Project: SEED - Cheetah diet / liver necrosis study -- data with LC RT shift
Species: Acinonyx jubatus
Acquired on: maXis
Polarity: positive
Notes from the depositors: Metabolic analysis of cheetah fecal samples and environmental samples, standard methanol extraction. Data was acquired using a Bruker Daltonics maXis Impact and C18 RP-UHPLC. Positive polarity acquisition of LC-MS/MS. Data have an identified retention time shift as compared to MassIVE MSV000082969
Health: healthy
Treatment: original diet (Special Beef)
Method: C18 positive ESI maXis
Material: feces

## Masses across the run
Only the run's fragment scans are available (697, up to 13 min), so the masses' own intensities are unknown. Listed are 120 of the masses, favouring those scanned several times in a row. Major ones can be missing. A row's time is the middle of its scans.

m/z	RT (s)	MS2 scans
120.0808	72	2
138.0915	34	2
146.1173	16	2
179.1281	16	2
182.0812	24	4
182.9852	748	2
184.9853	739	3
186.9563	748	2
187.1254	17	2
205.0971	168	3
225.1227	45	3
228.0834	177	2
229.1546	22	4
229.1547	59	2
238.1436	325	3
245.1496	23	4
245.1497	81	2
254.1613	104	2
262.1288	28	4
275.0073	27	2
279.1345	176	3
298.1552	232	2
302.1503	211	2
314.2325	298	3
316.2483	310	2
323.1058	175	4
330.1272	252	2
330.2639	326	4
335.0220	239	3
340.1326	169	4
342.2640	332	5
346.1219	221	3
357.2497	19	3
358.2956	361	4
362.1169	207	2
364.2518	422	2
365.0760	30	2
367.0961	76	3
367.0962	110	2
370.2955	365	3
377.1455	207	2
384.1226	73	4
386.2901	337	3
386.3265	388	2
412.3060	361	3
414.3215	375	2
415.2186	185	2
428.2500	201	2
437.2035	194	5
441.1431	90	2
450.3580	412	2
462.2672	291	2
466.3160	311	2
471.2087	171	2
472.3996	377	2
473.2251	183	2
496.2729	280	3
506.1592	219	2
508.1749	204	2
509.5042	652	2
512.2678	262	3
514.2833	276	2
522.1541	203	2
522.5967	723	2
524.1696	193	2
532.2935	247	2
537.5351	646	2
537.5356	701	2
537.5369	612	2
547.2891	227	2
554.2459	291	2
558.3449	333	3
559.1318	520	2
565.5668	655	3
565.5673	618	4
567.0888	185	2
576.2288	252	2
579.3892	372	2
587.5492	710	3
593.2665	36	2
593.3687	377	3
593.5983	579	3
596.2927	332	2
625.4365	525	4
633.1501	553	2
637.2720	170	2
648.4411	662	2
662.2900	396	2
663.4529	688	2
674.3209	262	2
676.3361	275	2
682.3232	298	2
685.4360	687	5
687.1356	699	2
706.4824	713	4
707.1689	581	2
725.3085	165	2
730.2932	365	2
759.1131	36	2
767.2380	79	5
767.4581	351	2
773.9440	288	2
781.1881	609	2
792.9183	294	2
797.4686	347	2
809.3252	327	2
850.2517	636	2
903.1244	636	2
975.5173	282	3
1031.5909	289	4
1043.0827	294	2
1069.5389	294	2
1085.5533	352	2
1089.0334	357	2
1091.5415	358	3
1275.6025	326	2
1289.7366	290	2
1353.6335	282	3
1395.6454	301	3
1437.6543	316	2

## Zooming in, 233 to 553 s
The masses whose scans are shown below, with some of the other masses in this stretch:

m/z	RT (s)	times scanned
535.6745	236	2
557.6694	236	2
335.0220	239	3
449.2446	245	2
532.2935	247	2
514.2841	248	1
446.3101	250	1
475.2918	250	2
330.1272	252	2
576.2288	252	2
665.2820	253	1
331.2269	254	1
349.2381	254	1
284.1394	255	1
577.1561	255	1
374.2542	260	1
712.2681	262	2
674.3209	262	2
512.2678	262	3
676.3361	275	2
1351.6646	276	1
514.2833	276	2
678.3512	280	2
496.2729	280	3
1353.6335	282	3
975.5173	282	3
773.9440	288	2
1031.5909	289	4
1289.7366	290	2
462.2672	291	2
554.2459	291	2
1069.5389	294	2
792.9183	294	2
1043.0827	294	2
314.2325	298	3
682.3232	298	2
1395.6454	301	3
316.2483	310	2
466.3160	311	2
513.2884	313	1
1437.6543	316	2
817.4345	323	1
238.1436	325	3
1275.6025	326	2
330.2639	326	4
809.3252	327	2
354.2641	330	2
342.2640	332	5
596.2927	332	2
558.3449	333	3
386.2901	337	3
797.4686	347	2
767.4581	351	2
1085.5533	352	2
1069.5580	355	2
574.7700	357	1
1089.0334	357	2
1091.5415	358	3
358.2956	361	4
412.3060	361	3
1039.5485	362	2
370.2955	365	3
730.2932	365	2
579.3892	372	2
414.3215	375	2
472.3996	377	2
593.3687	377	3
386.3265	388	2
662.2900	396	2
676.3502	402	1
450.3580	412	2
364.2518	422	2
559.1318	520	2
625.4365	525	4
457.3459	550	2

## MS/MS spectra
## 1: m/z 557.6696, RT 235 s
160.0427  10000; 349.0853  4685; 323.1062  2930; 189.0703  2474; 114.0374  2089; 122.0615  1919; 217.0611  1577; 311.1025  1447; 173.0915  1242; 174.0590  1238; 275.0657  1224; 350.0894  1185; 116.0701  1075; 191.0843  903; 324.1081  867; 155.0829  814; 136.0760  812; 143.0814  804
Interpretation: Small ions: 173.0915 C7H13N2O3+, 143.0814 C6H11N2O2+, 136.0760 C8H10NO+, 116.0701 C5H10NO2+.

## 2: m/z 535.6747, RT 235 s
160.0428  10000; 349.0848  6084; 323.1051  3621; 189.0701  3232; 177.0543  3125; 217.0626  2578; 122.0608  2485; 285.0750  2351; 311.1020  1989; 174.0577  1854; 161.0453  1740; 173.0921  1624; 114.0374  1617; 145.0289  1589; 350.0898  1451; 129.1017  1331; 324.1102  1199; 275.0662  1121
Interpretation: Small ions: 173.0921 C7H13N2O3+.

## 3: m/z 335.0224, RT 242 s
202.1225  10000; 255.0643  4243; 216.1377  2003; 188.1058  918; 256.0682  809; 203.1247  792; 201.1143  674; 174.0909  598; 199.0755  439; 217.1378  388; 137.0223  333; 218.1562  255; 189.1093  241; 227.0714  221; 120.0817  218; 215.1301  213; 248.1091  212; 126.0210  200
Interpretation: Ion formula C15H11O7S+; adduct and structure open. This scan alone may not settle the call. Some main peaks are unassigned, so the spectrum may be mixed.

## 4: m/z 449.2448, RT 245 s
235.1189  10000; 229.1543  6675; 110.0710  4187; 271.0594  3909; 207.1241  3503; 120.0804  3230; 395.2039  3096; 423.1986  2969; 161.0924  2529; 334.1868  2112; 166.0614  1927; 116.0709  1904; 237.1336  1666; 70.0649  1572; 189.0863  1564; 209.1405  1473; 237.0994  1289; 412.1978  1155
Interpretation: Reads as magnesium adduct ion (MgC17H37N4O8+).

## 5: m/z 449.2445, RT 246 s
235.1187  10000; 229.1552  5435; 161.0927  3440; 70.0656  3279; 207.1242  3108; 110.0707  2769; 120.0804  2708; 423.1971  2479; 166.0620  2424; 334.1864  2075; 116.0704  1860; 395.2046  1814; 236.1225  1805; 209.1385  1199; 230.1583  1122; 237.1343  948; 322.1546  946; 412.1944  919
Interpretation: Reads as magnesium adduct ion (MgC17H37N4O8+).

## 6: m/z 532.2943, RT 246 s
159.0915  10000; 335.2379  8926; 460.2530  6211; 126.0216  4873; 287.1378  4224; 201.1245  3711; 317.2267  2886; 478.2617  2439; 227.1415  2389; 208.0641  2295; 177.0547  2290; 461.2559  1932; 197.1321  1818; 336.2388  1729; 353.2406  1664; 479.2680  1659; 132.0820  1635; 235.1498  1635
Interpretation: Likely formula C26H45NO8S ([M+H]+, ion C26H46NO8S+).

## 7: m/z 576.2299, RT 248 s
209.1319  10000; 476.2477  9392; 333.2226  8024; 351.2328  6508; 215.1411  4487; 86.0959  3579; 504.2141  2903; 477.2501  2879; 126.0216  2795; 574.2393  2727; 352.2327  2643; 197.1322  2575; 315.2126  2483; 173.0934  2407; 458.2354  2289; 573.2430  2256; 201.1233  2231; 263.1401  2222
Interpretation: Tentative composition C26H42NO9S2+.

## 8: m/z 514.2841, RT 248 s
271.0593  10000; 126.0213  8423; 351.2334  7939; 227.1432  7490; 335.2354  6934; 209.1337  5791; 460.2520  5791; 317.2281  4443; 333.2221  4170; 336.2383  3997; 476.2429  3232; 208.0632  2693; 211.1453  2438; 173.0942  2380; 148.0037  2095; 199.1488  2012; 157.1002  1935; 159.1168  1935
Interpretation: Likely formula C26H43NO7S ([M+H]+, ion C26H44NO7S+).
Peaks:
  126.0213: C2H8NO3S+
  157.1002: C12H13+
  159.1168: C12H15+
  199.1488: C15H19+
  208.0632: C7H14NO4S+
  227.1432: C16H19O+
  271.0593: C15H11O5+
  333.2221: C24H29O+
  336.2383: C16H34NO6+
  460.2520: C26H38NO4S+ (loss of 3 H2O)

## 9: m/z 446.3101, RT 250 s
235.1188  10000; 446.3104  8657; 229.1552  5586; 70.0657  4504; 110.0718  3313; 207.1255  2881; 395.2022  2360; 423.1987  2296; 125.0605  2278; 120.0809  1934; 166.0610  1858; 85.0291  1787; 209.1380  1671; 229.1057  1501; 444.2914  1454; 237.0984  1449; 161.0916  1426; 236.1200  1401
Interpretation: Tentative composition C23H44NO7+. This scan alone may not settle the call.

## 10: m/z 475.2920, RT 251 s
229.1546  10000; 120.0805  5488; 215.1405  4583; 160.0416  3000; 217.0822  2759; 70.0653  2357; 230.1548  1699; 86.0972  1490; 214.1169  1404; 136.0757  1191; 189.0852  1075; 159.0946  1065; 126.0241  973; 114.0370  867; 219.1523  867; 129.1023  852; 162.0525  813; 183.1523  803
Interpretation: Likely formula C25H38N4O5 ([M+H]+, ion C25H39N4O5+).
Peaks:
  70.0653: C4H8N+
  86.0972: C5H12N+
  120.0805: C8H10N+
  129.1023: C6H13N2O+
  136.0757: C8H10NO+
  217.0822: C8H13N2O5+
  229.1546: C11H21N2O3+
  230.1548: C15H20NO+
Ranked candidates for C25H38N4O5 [M+H]+:
  CCC(C)C(NC(=O)C1CCCN1C(=O)C(Cc1ccccc1)NC(=O)C(N)C(C)C)C(=O)O (in silico): 0.07
  CCC(C)C(NC(=O)C1CCCN1C(=O)C(NC(=O)C(N)Cc1ccccc1)C(C)C)C(=O)O (in silico): 0.07
  other: 0.86

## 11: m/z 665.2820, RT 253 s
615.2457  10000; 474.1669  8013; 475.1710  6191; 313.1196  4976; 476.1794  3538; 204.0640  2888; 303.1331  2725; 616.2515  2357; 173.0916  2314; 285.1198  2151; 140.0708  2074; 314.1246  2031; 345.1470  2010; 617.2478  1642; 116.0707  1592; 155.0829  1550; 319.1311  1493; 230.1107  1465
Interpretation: Likely formula C34H40N4O10 ([M+H]+, ion C34H41N4O10+).
Peaks:
  116.0707: C5H10NO2+
  140.0708: C7H10NO2+
  173.0916: C7H13N2O3+
  204.0640: C9H8N4O2+•
  285.1198: C11H17N4O5+
  303.1331: C16H19N2O4+
  319.1311: C19H17N3O2+•
  345.1470: C21H19N3O2+•
  474.1669: C26H24N3O6+
  475.1710: C23H27N2O9+
  476.1794: C23H28N2O9+•
  615.2457: C33H35N4O8+

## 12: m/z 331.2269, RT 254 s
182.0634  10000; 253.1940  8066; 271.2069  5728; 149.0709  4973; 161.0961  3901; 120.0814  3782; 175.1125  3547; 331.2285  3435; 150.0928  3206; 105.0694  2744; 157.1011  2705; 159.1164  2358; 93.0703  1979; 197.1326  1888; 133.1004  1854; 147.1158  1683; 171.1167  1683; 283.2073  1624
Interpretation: Mass differences fit C2H4O2 to 271.2069. Small ions: 171.1167 C13H15+, 159.1164 C12H15+, 157.1011 C12H13+, 120.0814 C8H10N+, 105.0694 C8H9+, 93.0703 C7H9+. Commonly read as 120.0814 (phenylalanine immonium), though other structures fit.

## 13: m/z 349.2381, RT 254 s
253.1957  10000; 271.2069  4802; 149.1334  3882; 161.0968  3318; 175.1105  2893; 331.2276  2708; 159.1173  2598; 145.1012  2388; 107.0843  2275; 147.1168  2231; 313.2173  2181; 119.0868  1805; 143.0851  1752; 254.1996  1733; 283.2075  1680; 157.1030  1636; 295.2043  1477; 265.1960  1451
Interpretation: Likely formula C21H32O4 ([M+H]+, ion C21H33O4+). Class: Steroids and steroid derivatives.
Peaks:
  143.0851: C11H11+
  145.1012: C11H13+
  147.1168: C11H15+
  149.1334: C11H17+
  159.1173: C12H15+
  161.0968: C11H13O+
  253.1957: C19H25+
  265.1960: C20H25+
  313.2173: C21H29O2+ (loss of 2 H2O)
  331.2276: C21H31O3+ (loss of H2O)
Ranked candidates for C21H32O4 [M+H]+:
  CC(=O)C1(O)CCC2C3CCC4CC(O)CCC4(C)C3C(=O)CC21C: 0.44
  Alfadolone, CC12CC(=O)C3C(CCC4CC(O)CCC43C)C1CCC2C(=O)CO: 0.30
  CC(=O)C1(O)CCC2C3CC(=O)C4CC(O)CCC4(C)C3CCC21C: 0.06
  other: 0.20

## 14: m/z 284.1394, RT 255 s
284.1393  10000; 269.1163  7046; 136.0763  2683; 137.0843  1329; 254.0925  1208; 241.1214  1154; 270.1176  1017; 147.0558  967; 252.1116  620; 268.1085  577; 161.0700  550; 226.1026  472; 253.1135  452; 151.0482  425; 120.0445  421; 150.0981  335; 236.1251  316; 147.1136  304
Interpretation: Likely formula C16H17N3O2 ([M+H]+, ion C16H18N3O2+).
Peaks:
  120.0445: C7H6NO+
  136.0763: C8H10NO+
  137.0843: C8H11NO+•
  147.0558: C8H7N2O+
  161.0700: C9H9N2O+
  254.0925: C14H12N3O2+ (loss of C2H6)
  268.1085: C15H14N3O2+ (loss of CH4)
  269.1163: C15H15N3O2+•
  284.1393: C16H18N3O2+ (precursor)
Ranked candidates for C16H17N3O2 [M+H]+:
  COc1ccc(N(C)c2nc(C)nc3oc(C)cc23)cc1: 0.36
  COc1ccc2nc(Cc3[nH]cc(C)c(=O)c3C)[nH]c2c1: 0.14
  COc1ccc2c(c1)N1C=C3C(C)C(=O)C(C)=CN3C1N2: 0.04
  COc1ccc2nc(-n3cc(C)c(=O)c(C)c3C)[nH]c2c1: 0.03
  other: 0.43

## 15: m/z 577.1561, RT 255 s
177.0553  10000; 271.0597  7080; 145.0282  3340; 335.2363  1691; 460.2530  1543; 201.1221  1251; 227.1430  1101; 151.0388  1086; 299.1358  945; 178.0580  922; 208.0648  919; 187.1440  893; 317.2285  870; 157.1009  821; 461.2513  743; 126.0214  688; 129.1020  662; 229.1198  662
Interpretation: Small ions: 157.1009 C12H13+, 129.1020 C6H13N2O+.

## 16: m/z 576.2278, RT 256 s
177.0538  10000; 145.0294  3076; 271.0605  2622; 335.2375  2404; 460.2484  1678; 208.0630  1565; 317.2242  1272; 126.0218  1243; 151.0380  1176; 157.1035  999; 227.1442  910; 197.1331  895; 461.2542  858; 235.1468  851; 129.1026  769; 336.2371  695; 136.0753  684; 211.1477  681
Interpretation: Small ions: 136.0753 C8H10NO+, 129.1026 C6H13N2O+.

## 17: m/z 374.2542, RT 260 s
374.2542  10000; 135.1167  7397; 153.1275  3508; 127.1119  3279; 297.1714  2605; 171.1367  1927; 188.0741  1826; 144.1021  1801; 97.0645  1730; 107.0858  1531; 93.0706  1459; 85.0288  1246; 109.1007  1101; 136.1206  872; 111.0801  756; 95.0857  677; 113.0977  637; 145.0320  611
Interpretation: Likely formula C19H35NO6 ([M+H]+, ion C19H36NO6+).
Peaks:
  85.0288: C4H5O2+
  93.0706: C7H9+
  95.0857: C7H11+
  97.0645: C6H9O+
  107.0858: C8H11+
  109.1007: C8H13+
  111.0801: C7H11O+
  127.1119: C8H15O+
  135.1167: C10H15+
  144.1021: C7H14NO2+
  153.1275: C10H17O+
  374.2542: C19H36NO6+ (precursor)
Ranked candidates for C19H35NO6 [M+H]+:
  CCCCCC(O)C1CCC(CC(=O)OC(CC(=O)[O-])C[N+](C)(C)C)O1 (in silico): 0.12
  other: 0.88

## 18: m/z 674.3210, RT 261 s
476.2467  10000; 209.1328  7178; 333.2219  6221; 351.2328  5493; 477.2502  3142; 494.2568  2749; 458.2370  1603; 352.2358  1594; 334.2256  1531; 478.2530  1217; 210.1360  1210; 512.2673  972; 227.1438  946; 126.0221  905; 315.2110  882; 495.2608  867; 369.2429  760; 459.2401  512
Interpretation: Tentative composition C32H52NO12S+.
Peaks:
  126.0221: C2H8NO3S+
  209.1328: C16H17+
  227.1438: C16H19O+
  315.2110: C24H27+
  333.2219: C24H29O+
  351.2328: C24H31O2+
  369.2429: C24H33O3+
  458.2370: C22H36NO9+
  476.2467: C26H38NO5S+
  494.2568: C26H40NO6S+
  512.2673: C26H42NO7S+
Ranked candidates for C32H51NO12S [M+H]+:
  CC(CCC(=O)NCCS(=O)(=O)O)C1CCC2C3C(O)CC4=CC(=O)CCC4(C)C3CC(OC3OC(CO)C(O)C(O)C3O)C12C (in silico): 0.08
  CC(CCC(=O)NCCS(=O)(=O)O)C1CCC2C3C(OC4OC(CO)C(O)C(O)C4O)CC4=CC(=O)CCC4(C)C3CC(O)C12C (in silico): 0.04
  other: 0.88

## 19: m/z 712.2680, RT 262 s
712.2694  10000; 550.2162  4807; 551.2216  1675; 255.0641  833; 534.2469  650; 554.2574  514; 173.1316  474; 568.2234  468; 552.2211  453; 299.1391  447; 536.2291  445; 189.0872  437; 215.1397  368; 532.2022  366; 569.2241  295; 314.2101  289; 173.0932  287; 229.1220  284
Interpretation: Formula candidates: C33H43N3NaO13+ 0.32. Mass differences fit C6H10O5 to 550.2162.

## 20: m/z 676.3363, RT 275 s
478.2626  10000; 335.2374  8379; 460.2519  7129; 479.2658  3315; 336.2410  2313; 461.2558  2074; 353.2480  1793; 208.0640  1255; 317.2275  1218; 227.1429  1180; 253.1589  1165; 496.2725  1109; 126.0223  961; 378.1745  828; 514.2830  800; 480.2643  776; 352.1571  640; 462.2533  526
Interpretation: Likely formula C32H53NO12S ([M+H]+, ion C32H54NO12S+). Class: Steroids and steroid derivatives.
Peaks:
  126.0223: C2H8NO3S+
  208.0640: C7H14NO4S+
  227.1429: C16H19O+
  253.1589: C18H21O+
  317.2275: C24H29+
  335.2374: C24H31O+
  352.1571: C18H26NO4S+
  353.2480: C24H33O2+
  478.2626: C26H40NO5S+
  496.2725: C26H42NO6S+
  514.2830: C26H44NO7S+

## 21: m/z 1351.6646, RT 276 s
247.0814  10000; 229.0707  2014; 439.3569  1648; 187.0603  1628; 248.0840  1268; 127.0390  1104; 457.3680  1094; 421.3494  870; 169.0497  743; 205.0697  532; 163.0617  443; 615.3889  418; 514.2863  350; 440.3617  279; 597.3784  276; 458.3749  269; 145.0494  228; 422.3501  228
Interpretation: Likely formula C32H53NO12S ([2M+H]+, ion C64H107N2O24S2+). Another ion of the same compound would help confirm this.
Peaks:
  127.0390: C6H7O3+
  163.0617: C7H15S2+
  169.0497: C8H9O4+
  205.0697: C8H13O6+
  421.3494: C27H49OS+
  439.3569: C30H47O2+
  457.3680: C30H49O3+

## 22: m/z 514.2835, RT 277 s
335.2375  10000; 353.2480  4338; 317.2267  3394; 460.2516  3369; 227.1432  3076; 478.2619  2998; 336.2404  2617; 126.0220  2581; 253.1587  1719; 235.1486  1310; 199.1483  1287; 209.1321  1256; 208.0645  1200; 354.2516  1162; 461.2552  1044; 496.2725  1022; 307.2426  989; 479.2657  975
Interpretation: [M+H]+ of C26H43NO7S, probably 7-oxo-taurodeoxycholate, CC(CCC(=O)NCCS(=O)(=O)O)C1CCC2C3C(=O)CC4CC(O)CCC4(C)C3CC(O)C12C. Class: Steroids and steroid derivatives.
Peaks:
  126.0220: C2H8NO3S+
  199.1483: C15H19+
  208.0645: C7H14NO4S+ from *C(C)CCC(=O)NCCS(=O)(=O)O
  209.1321: C16H17+
  227.1432: C16H19O+
  235.1486: C18H19+
  253.1587: C18H21O+
  307.2426: C23H31+
  317.2267: C24H29+
  335.2375: C24H31O+
  353.2480: C24H33O2+
  460.2516: C26H38NO4S+ (loss of 3 H2O)
  478.2619: C26H40NO5S+ (loss of 2 H2O)
  496.2725: C26H42NO6S+ (loss of H2O)
Ranked candidates for C26H43NO7S [M+H]+:
  7-oxo-taurodeoxycholate, CC(CCC(=O)NCCS(=O)(=O)O)C1CCC2C3C(=O)CC4CC(O)CCC4(C)C3CC(O)C12C: 0.70
  other: 0.30

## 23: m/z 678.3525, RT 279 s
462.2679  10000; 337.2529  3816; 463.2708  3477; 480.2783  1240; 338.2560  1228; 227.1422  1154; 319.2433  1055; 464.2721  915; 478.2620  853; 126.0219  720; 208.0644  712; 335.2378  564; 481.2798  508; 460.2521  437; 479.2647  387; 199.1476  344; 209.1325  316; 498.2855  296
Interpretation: Likely formula C32H55NO12S ([M+H]+, ion C32H56NO12S+).

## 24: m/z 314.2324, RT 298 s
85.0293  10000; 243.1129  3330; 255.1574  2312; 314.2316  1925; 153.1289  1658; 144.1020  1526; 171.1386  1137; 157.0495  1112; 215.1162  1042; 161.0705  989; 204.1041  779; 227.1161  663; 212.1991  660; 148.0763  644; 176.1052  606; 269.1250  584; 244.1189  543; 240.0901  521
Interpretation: Level 3: CAR 10:1 | C17H31NO4 | [M+H]+.
Peaks:
  85.0293: C4H5O2+
  144.1020: C7H14NO2+
  148.0763: C9H10NO+
  157.0495: C7H9O4+
  171.1386: C10H19O2+
  314.2316: C17H32NO4+ (precursor)

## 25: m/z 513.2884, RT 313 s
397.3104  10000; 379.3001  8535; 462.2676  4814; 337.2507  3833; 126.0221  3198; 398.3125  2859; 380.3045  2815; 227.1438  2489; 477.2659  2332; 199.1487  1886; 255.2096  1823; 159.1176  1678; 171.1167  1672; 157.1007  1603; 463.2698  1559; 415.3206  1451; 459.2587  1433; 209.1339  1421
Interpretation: Small ions: 171.1167 C13H15+, 157.1007 C12H13+.

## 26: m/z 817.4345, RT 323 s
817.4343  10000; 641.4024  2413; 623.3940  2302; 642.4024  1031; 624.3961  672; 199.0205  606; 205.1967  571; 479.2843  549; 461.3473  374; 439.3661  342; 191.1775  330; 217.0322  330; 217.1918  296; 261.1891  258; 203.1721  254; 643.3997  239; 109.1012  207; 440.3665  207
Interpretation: Tentatively Wedelin, CC1(C)CCC2(C(=O)OC3OC(CO)C(O)C(O)C3O)CCC3(C)C(=CCC4C5(C)CCC(OC6OC(C(=O)O)C(O)C(O)C6O)C(C)(C)C5CCC43C)C2C1 or a related isomer (C42H66O14, [M+Na]+).
Peaks:
  109.1012: C8H13+
  199.0205: C6H8NaO6+
  217.0322: C6H10NaO7+
  461.3473: C25H49O7+
  641.4024: C36H58NaO8+
  643.3997: C41H55O6+
  817.4343: C42H66NaO14+ (precursor)

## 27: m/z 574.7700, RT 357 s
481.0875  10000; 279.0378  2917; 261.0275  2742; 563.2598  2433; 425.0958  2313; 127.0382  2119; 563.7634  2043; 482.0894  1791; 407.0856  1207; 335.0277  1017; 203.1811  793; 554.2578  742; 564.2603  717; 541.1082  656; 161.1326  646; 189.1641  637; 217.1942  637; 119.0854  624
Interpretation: Small ions: 161.1326 C12H17+, 119.0854 C9H11+.

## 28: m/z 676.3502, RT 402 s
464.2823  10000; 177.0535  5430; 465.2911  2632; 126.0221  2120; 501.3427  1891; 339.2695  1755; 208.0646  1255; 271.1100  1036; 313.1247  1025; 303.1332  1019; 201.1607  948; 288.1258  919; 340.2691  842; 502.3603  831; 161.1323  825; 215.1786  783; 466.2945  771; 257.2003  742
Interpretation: Tentatively COc1cc(C=CC(=O)OC2CCC3(C)C(C2)CC(O)C2C3CCC3(C)C(C(C)CCC(=O)NCCS(=O)(=O)O)CCC23)ccc1O or a related isomer (C36H53NO9S, [M+H]+).
Peaks:
  126.0221: C2H8NO3S+
  161.1323: C12H17+
  208.0646: C7H14NO4S+
  215.1786: C16H23+
  288.1258: C13H22NO4S+
  313.1247: C19H21O2S+
  464.2823: C26H42NO4S+
  465.2911: C26H43NO4S+•
  501.3427: C27H49O8+
Ranked candidates for C36H53NO9S [M+H]+:
  COc1cc(C=CC(=O)OC2CCC3(C)C(C2)CC(O)C2C3CCC3(C)C(C(C)CCC(=O)NCCS(=O)(=O)O)CCC23)ccc1O: 0.40
  other: 0.60

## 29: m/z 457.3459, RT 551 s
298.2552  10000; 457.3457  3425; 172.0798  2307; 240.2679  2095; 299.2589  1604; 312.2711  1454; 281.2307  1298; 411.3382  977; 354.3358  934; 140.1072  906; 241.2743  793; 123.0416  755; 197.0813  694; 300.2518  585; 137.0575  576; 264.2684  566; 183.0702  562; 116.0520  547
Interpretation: Likely formula C25H48N2O3S ([M+H]+, ion C25H49N2O3S+).

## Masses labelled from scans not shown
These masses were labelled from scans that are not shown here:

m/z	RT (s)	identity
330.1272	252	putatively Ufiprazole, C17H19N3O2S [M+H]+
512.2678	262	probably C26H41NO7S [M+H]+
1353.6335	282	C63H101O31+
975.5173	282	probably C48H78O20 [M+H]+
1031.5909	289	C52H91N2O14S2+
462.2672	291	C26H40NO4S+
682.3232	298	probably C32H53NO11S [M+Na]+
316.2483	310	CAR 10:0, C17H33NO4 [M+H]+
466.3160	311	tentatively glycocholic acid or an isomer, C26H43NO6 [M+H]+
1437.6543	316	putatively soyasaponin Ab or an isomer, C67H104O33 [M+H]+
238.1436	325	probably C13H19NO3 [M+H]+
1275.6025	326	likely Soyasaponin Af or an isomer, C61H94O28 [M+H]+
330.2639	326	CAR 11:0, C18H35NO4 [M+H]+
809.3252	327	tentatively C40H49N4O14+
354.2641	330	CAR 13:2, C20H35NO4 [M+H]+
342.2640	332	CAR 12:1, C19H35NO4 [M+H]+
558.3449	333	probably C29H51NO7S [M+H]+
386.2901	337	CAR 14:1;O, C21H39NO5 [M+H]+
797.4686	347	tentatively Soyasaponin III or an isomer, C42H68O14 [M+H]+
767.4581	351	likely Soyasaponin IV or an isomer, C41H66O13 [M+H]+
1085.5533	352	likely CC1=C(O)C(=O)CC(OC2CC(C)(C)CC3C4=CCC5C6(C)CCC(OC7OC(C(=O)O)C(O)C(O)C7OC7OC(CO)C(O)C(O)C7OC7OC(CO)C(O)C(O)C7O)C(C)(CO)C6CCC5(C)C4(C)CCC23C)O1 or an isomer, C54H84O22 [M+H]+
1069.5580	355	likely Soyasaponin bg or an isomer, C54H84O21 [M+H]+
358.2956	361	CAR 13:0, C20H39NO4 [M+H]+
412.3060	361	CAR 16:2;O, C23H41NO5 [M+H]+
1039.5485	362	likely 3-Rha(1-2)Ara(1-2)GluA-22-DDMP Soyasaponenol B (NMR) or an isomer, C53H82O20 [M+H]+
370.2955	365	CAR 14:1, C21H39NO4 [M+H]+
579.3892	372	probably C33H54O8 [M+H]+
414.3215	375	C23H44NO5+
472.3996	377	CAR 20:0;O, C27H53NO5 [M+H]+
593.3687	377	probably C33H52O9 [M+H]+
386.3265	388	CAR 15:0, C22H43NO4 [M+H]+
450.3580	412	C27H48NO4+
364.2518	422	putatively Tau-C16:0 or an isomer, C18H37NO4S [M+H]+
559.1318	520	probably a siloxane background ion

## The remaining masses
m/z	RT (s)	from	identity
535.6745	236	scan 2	unknown
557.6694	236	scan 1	unknown
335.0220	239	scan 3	probably C15H11O7S+ (the spectrum may be mixed)
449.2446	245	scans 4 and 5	probably a magnesium adduct ion
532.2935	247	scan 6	probably C26H45NO8S [M+H]+
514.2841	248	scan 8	probably C26H43NO7S [M+H]+
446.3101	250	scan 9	tentatively C23H44NO7+
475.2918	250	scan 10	probably C25H38N4O5 [M+H]+
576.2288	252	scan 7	tentatively C26H42NO9S2+
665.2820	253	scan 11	probably C34H40N4O10 [M+H]+
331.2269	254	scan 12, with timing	probably [M+H-H2O]+ of the molecule that gives 349.2381 (C21H32O4)
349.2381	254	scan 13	probably C21H32O4 [M+H]+
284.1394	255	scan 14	probably C16H17N3O2 [M+H]+
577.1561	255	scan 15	unknown
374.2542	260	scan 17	probably C19H35NO6 [M+H]+
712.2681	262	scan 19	unknown
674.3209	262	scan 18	tentatively C32H52NO12S+
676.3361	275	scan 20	probably C32H53NO12S [M+H]+
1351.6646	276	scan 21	probably C32H53NO12S [2M+H]+
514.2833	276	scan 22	likely 7-oxo-taurodeoxycholate, C26H43NO7S [M+H]+
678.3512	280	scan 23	probably C32H55NO12S [M+H]+
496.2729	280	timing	probably [M+H-H2O]+ of the molecule that gives 514.2833 (likely 7-oxo-taurodeoxycholate)
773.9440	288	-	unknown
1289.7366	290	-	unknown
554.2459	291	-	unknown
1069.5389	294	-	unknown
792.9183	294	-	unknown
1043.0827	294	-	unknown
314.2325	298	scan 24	CAR 10:1, C17H31NO4 [M+H]+
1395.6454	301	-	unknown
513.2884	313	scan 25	unknown
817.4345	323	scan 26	tentatively Wedelin or an isomer, C42H66O14 [M+Na]+
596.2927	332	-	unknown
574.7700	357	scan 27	unknown
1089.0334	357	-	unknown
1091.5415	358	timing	probably [M+Na]+ of the molecule that gives 1069.5580 (likely Soyasaponin bg or an isomer)
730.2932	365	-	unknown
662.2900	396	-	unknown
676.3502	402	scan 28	tentatively COc1cc(C=CC(=O)OC2CCC3(C)C(C2)CC(O)C2C3CCC3(C)C(C(C)CCC(=O)NCCS(=O)(=O)O)CCC23)ccc1O or an isomer, C36H53NO9S [M+H]+
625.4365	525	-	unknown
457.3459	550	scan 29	probably C25H48N2O3S [M+H]+

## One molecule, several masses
- At 254 s, 2 masses probably come from one molecule, C21H32O4: 349.2381 [M+H]+ and 331.2269 [M+H-H2O]+.
- At 276 s, 2 masses probably come from one molecule, likely 7-oxo-taurodeoxycholate (C26H43NO7S): 514.2833 [M+H]+ and 496.2729 [M+H-H2O]+.
- At 355 s, 2 masses probably come from one molecule, likely Soyasaponin bg or an isomer (C54H84O21): 1069.5580 [M+H]+ and 1091.5415 [M+Na]+.